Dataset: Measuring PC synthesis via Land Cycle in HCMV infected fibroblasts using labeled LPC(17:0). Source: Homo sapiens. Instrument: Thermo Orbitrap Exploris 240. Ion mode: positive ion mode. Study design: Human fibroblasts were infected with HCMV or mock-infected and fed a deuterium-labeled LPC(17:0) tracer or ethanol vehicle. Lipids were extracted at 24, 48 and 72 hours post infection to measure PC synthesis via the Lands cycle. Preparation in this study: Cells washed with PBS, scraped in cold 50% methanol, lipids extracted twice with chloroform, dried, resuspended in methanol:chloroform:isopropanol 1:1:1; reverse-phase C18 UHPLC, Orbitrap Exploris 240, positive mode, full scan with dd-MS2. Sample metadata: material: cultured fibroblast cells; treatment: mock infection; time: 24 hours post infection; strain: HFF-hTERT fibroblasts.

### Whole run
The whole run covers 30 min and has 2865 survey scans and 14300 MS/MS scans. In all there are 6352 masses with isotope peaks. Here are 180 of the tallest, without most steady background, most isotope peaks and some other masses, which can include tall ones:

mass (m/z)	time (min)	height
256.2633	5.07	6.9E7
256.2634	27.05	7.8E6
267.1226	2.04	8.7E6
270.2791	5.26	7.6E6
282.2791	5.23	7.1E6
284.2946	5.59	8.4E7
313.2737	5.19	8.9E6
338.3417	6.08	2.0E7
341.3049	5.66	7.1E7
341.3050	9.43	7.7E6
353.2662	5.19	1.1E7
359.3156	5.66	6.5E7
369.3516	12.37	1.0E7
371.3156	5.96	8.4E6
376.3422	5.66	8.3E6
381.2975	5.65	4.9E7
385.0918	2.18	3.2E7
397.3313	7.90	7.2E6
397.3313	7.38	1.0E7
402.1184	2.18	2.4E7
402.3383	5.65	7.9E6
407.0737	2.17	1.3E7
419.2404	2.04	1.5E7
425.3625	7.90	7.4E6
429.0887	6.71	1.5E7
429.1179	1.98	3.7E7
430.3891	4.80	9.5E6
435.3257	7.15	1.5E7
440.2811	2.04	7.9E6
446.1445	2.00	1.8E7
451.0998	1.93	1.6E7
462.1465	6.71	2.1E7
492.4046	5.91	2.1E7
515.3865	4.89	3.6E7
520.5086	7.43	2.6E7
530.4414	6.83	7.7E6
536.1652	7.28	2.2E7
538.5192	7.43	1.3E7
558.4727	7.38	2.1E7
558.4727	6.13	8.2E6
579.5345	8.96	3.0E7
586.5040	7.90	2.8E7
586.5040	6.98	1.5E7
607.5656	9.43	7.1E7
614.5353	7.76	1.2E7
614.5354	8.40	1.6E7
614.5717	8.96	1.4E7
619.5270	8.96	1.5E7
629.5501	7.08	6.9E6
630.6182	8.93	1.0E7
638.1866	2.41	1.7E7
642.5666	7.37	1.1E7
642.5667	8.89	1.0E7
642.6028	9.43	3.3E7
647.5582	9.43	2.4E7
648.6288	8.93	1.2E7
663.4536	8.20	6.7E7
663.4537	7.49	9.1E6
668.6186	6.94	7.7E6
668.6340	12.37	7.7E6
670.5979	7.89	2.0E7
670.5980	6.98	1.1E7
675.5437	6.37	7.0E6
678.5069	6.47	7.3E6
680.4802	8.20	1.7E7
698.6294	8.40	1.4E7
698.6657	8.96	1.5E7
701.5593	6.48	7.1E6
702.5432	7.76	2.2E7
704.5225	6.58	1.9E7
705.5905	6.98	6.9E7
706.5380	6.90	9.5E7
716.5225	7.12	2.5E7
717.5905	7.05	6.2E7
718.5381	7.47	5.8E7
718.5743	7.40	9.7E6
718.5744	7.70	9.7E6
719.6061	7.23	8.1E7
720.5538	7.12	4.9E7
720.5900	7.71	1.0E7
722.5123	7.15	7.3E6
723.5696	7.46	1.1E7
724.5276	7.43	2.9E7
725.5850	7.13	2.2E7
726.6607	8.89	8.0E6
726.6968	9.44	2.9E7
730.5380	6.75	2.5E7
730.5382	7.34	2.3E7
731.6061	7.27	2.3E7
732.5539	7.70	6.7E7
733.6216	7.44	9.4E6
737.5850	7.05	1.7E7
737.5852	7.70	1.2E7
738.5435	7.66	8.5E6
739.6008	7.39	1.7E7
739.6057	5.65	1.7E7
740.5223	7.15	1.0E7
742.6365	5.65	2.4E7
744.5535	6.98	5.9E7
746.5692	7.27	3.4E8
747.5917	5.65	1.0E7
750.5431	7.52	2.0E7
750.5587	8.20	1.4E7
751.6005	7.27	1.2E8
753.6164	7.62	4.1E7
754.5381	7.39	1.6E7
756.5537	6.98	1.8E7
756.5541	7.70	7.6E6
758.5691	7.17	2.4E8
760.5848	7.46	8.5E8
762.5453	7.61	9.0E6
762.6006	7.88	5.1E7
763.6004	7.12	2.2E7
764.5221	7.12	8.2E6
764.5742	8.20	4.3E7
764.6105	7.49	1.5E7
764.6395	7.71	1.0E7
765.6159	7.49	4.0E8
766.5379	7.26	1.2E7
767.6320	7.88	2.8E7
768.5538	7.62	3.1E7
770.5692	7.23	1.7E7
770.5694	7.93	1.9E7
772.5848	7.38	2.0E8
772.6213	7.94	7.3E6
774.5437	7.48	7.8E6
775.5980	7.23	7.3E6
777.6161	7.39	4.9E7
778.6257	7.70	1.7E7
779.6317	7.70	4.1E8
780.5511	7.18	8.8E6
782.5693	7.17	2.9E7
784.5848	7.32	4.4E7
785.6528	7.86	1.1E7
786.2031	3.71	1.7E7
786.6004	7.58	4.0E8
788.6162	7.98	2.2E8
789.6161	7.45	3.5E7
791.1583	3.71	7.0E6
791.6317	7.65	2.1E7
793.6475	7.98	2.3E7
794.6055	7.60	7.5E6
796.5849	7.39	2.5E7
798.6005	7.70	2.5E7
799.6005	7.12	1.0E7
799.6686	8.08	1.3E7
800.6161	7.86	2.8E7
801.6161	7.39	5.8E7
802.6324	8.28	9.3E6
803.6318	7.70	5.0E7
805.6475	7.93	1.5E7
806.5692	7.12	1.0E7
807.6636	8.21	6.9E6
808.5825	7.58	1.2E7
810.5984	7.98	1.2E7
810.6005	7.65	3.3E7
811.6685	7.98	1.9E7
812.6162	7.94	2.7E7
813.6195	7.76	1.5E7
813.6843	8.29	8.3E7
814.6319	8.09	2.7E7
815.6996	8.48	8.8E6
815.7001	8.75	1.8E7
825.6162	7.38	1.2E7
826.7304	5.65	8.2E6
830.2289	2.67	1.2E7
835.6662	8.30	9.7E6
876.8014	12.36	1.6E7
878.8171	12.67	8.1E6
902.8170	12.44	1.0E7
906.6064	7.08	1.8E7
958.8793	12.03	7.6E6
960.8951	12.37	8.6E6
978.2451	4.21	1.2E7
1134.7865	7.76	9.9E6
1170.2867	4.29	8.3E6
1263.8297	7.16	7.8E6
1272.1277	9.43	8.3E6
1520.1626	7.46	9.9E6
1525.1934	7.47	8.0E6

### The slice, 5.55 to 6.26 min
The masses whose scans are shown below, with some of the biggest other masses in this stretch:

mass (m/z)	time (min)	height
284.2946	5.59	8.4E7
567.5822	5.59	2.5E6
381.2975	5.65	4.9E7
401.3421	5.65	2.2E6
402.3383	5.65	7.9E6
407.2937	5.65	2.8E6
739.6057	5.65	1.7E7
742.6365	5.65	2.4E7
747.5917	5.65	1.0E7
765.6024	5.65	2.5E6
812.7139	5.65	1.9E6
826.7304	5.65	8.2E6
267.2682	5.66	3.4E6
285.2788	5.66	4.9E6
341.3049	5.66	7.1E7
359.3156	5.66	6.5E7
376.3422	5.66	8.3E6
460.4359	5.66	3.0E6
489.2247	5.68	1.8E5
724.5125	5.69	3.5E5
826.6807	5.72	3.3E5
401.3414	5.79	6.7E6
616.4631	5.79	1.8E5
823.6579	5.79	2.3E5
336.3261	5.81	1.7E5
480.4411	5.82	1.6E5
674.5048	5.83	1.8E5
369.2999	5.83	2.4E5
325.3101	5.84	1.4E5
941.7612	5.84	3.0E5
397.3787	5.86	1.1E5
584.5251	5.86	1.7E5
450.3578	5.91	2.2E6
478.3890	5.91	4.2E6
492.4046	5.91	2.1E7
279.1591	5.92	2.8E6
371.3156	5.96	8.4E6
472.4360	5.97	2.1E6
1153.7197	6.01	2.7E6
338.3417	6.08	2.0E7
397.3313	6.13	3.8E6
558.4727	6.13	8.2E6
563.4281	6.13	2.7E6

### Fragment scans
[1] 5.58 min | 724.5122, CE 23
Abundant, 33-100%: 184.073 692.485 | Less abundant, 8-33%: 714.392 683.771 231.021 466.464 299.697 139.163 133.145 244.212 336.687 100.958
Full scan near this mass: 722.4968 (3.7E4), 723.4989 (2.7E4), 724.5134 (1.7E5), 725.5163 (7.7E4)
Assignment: Formula candidates: C37H75NO10P+, score 0.67. If C37H75NO10P+: peaks explained: 692.485 C36H71NO9P+, 231.021 C12H8O3P+, 184.073 C5H15NO4P+. Precursor loses CH4O to 692.485.

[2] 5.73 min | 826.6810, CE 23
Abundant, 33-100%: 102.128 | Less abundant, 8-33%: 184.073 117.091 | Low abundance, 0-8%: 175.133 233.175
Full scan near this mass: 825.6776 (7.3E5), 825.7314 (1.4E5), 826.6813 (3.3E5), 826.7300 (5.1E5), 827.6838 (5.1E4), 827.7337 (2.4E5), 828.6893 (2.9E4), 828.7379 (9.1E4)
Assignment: Unknown. The spectrum may be mixed.

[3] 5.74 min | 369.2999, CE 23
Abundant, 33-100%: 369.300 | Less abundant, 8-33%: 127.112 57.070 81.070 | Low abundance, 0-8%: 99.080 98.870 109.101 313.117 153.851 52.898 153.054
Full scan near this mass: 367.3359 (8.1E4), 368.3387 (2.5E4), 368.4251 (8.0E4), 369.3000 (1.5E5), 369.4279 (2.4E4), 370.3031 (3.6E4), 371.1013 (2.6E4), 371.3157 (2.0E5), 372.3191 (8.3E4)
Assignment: Ion formula C22H41O4+; adduct and structure open.
Annotated peaks:
  m/z 369.300 C22H41O4+ precursor
  m/z 153.054 C8H9O3+
  m/z 127.112 C8H15O+
  m/z 109.101 C8H13+
  m/z 99.080 C6H11O+
  m/z 81.070 C6H9+
  m/z 57.070 C4H9+

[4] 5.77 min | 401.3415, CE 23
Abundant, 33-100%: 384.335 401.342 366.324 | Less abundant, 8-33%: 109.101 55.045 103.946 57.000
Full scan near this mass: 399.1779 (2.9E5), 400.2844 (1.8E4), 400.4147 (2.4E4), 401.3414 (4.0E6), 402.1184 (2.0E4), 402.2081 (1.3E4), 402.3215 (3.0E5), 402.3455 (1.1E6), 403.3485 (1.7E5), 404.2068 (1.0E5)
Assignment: Best ion formula, uncertain: C27H45O2+. Some main peaks are unassigned, so the spectrum may be mixed.

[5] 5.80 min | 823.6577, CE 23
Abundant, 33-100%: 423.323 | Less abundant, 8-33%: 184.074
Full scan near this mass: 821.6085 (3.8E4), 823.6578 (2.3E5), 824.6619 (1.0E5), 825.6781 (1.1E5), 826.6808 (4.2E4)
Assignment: Ion formula C54H88NaO4+; adduct and structure open. This scan alone may not settle the call.
Annotated peaks:
  m/z 423.323 C27H44NaO2+

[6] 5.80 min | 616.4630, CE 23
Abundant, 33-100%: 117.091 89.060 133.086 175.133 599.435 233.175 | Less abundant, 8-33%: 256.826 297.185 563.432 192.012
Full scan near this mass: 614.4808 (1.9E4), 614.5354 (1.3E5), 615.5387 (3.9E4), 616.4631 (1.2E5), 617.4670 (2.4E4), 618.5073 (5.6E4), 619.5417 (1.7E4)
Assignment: Tentatively PPG (10), CC(O)COC(C)COC(C)COC(C)COC(C)COC(C)COC(C)COC(C)COC(C)COC(C)CO (C30H62O11, [M+NH4]+). Class: Organooxygen compounds.
Annotated peaks:
  m/z 599.435 C30H63O11+ (loss of NH3)
  m/z 297.185 C20H25O2+
  m/z 233.175 C12H25O4+
  m/z 175.133 C9H19O3+
  m/z 133.086 C6H13O3+
  m/z 117.091 C6H13O2+
  m/z 89.060 C4H9O2+
Chance of each structure for C30H62O11 [M+NH4]+:
  PPG (10), CC(O)COC(C)COC(C)COC(C)COC(C)COC(C)COC(C)COC(C)COC(C)COC(C)CO: 0.53
  none of these: 0.47

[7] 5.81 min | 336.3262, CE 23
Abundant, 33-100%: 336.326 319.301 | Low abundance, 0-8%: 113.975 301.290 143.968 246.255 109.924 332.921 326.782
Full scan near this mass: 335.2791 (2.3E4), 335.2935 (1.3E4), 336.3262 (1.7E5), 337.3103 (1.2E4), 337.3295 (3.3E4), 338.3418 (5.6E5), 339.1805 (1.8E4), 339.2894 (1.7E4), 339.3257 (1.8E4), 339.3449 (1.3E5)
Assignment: Best ion formula, uncertain: C22H42NO+.

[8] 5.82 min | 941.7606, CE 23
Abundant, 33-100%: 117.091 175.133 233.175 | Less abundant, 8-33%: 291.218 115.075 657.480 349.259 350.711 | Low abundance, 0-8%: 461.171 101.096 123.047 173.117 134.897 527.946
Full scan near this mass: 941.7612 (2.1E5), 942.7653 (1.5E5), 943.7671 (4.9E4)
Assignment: Unknown.

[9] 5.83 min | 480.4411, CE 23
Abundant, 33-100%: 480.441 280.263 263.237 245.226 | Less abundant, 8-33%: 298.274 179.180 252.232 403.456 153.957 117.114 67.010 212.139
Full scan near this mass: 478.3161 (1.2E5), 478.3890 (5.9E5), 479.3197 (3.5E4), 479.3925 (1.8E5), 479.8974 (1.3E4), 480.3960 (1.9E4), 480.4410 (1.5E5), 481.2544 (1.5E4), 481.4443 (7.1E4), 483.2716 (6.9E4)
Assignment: Ion formula C30H58NO3+; adduct and structure open.
Annotated peaks:
  m/z 480.441 C30H58NO3+ precursor
  m/z 298.274 C18H36NO2+
  m/z 280.263 C18H34NO+
  m/z 263.237 C18H31O+
  m/z 252.232 C16H30NO+
  m/z 245.226 C18H29+
  m/z 179.180 C13H23+

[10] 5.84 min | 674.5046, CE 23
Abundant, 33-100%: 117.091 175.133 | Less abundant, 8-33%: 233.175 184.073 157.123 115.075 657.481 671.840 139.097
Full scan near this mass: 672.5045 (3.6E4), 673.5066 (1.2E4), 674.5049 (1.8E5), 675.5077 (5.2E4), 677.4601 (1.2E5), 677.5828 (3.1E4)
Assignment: Tentatively PPG (11), CC(O)COC(C)COC(C)COC(C)COC(C)COC(C)COC(C)COC(C)COC(C)COC(C)COC(C)CO (C33H68O12, [M+NH4]+). Class: Organooxygen compounds.
Annotated peaks:
  m/z 233.175 C12H25O4+
  m/z 175.133 C9H19O3+
  m/z 157.123 C9H17O2+
  m/z 117.091 C6H13O2+
  m/z 115.075 C6H11O2+
Chance of each structure for C33H68O12 [M+NH4]+:
  PPG (11), CC(O)COC(C)COC(C)COC(C)COC(C)COC(C)COC(C)COC(C)COC(C)COC(C)COC(C)CO: 0.68
  none of these: 0.32

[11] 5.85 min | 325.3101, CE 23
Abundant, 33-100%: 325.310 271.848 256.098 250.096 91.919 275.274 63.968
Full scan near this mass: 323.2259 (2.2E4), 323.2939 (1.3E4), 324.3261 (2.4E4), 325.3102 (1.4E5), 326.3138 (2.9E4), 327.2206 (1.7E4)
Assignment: Best ion formula, uncertain: C21H41O2+. Another ion of the same compound would help confirm this.

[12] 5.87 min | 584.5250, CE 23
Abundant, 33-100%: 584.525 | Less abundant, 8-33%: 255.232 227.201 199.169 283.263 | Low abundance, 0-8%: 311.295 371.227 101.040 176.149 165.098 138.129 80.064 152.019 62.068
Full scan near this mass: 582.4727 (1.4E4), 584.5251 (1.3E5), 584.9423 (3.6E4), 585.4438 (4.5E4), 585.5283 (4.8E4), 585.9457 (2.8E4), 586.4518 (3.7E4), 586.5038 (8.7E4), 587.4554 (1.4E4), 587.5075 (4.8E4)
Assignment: Formula candidates: C35H70NO5+, score 0.89. If C35H70NO5+: fragments: 311.295 C20H39O2+, 283.263 C18H35O2+, 255.232 C16H31O2+, 227.201 C14H27O2+, 199.169 C12H23O2+.

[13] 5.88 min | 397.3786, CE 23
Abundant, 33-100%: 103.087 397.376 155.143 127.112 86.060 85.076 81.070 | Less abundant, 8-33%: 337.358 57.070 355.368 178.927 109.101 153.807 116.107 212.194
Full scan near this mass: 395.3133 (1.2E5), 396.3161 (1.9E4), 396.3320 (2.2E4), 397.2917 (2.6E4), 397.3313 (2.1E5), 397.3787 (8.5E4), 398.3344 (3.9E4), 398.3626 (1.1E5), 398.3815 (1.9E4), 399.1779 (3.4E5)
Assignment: Tentatively N-[4-(decanoylamino)butyl]decanamide, CCCCCCCCCC(=O)NCCCCNC(=O)CCCCCCCCC or a related isomer (C24H48N2O2, [M+H]+). The spectrum may be mixed.
Annotated peaks:
  m/z 397.376 C24H49N2O2+ precursor
  m/z 355.368 C22H47N2O+ (loss of C2H2O)
  m/z 337.358 C22H45N2+ (loss of C2H4O2)
  m/z 155.143 C10H19O+
  m/z 127.112 C8H15O+
  m/z 116.107 C6H14NO+
  m/z 109.101 C8H13+
  m/z 103.087 C4H11N2O+
  m/z 86.060 C4H8NO+
  m/z 85.076 C4H9N2+
  m/z 81.070 C6H9+
  m/z 57.070 C4H9+

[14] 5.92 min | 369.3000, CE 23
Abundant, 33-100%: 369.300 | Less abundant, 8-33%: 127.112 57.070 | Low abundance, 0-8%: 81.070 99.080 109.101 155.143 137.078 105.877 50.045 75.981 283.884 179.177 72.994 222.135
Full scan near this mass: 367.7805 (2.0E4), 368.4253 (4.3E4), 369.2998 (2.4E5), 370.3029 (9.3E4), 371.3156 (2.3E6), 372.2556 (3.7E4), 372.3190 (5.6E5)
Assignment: Ion formula C22H41O4+; adduct and structure open. Class: Fatty Acyls. May be an in-source fragment.
Annotated peaks:
  m/z 369.300 C22H41O4+ precursor
  m/z 155.143 C10H19O+
  m/z 127.112 C8H15O+
  m/z 109.101 C8H13+
  m/z 99.080 C6H11O+
  m/z 81.070 C6H9+
  m/z 57.070 C4H9+

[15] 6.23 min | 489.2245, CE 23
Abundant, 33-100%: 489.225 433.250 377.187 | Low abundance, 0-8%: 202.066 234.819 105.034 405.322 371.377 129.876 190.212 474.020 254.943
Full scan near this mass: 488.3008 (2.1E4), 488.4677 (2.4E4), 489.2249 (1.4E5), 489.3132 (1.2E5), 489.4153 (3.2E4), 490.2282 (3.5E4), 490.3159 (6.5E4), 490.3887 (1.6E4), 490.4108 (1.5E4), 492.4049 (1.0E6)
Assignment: Not annotated. The spectrum may be mixed.

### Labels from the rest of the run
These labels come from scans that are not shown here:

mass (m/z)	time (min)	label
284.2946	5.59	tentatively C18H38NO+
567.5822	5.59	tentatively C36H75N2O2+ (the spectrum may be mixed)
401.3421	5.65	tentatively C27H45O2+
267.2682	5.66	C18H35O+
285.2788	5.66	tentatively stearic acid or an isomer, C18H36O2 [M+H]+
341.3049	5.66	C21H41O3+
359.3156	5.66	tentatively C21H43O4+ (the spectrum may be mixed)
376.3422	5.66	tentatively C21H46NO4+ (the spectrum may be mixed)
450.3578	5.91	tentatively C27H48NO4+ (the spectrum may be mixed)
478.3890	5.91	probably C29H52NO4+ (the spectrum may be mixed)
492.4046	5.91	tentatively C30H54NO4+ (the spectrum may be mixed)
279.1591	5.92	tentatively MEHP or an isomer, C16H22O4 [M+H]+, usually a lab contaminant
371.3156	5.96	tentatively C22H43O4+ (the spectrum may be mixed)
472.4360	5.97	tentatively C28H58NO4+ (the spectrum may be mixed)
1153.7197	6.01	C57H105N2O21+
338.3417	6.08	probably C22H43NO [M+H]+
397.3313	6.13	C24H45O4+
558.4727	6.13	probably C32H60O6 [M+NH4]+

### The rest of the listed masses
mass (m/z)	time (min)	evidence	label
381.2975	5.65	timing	probably [M+Na]+ of the molecule that gives 359.3156 (tentatively C21H42O4)
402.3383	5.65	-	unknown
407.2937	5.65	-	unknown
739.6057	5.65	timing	probably [2M+Na]+ of the molecule that gives 359.3156 (tentatively C21H42O4)
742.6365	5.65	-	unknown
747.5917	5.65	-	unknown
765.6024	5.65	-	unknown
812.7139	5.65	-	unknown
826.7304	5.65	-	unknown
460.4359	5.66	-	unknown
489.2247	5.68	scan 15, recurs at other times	unknown (perhaps background, or a peak's tail)
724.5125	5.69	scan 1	unknown
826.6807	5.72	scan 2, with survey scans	probably an isotope peak of 825.6777
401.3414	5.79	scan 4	tentatively C27H45O2+ (the spectrum may be mixed)
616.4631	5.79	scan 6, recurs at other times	tentatively PPG (10), C30H62O11 [M+NH4]+, usually a lab contaminant (perhaps background, or a peak's tail)
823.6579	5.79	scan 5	probably C54H88NaO4+
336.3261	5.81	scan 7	tentatively C22H42NO+
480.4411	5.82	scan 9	C30H58NO3+
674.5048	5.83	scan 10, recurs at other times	tentatively PPG (11), C33H68O12 [M+NH4]+, usually a lab contaminant (perhaps background, or a peak's tail)
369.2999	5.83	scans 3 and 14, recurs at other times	C22H41O4+ (perhaps background, or a peak's tail)
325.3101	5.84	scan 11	tentatively C21H41O2+
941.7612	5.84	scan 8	unknown
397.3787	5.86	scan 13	tentatively N-[4-(decanoylamino)butyl]decanamide or an isomer, C24H48N2O2 [M+H]+ (the spectrum may be mixed), usually a lab contaminant
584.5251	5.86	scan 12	unknown
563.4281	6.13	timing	probably [M+Na]+ of the molecule that gives 558.4727 (C32H60O6)

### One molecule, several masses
- At 5.66 min, 3 masses probably come from one molecule, C21H42O4: 359.3156 [M+H]+, 381.2975 [M+Na]+ and 739.6057 [2M+Na]+.
- At 6.13 min, 2 masses probably come from one molecule, C32H60O6: 558.4727 [M+NH4]+ and 563.4281 [M+Na]+.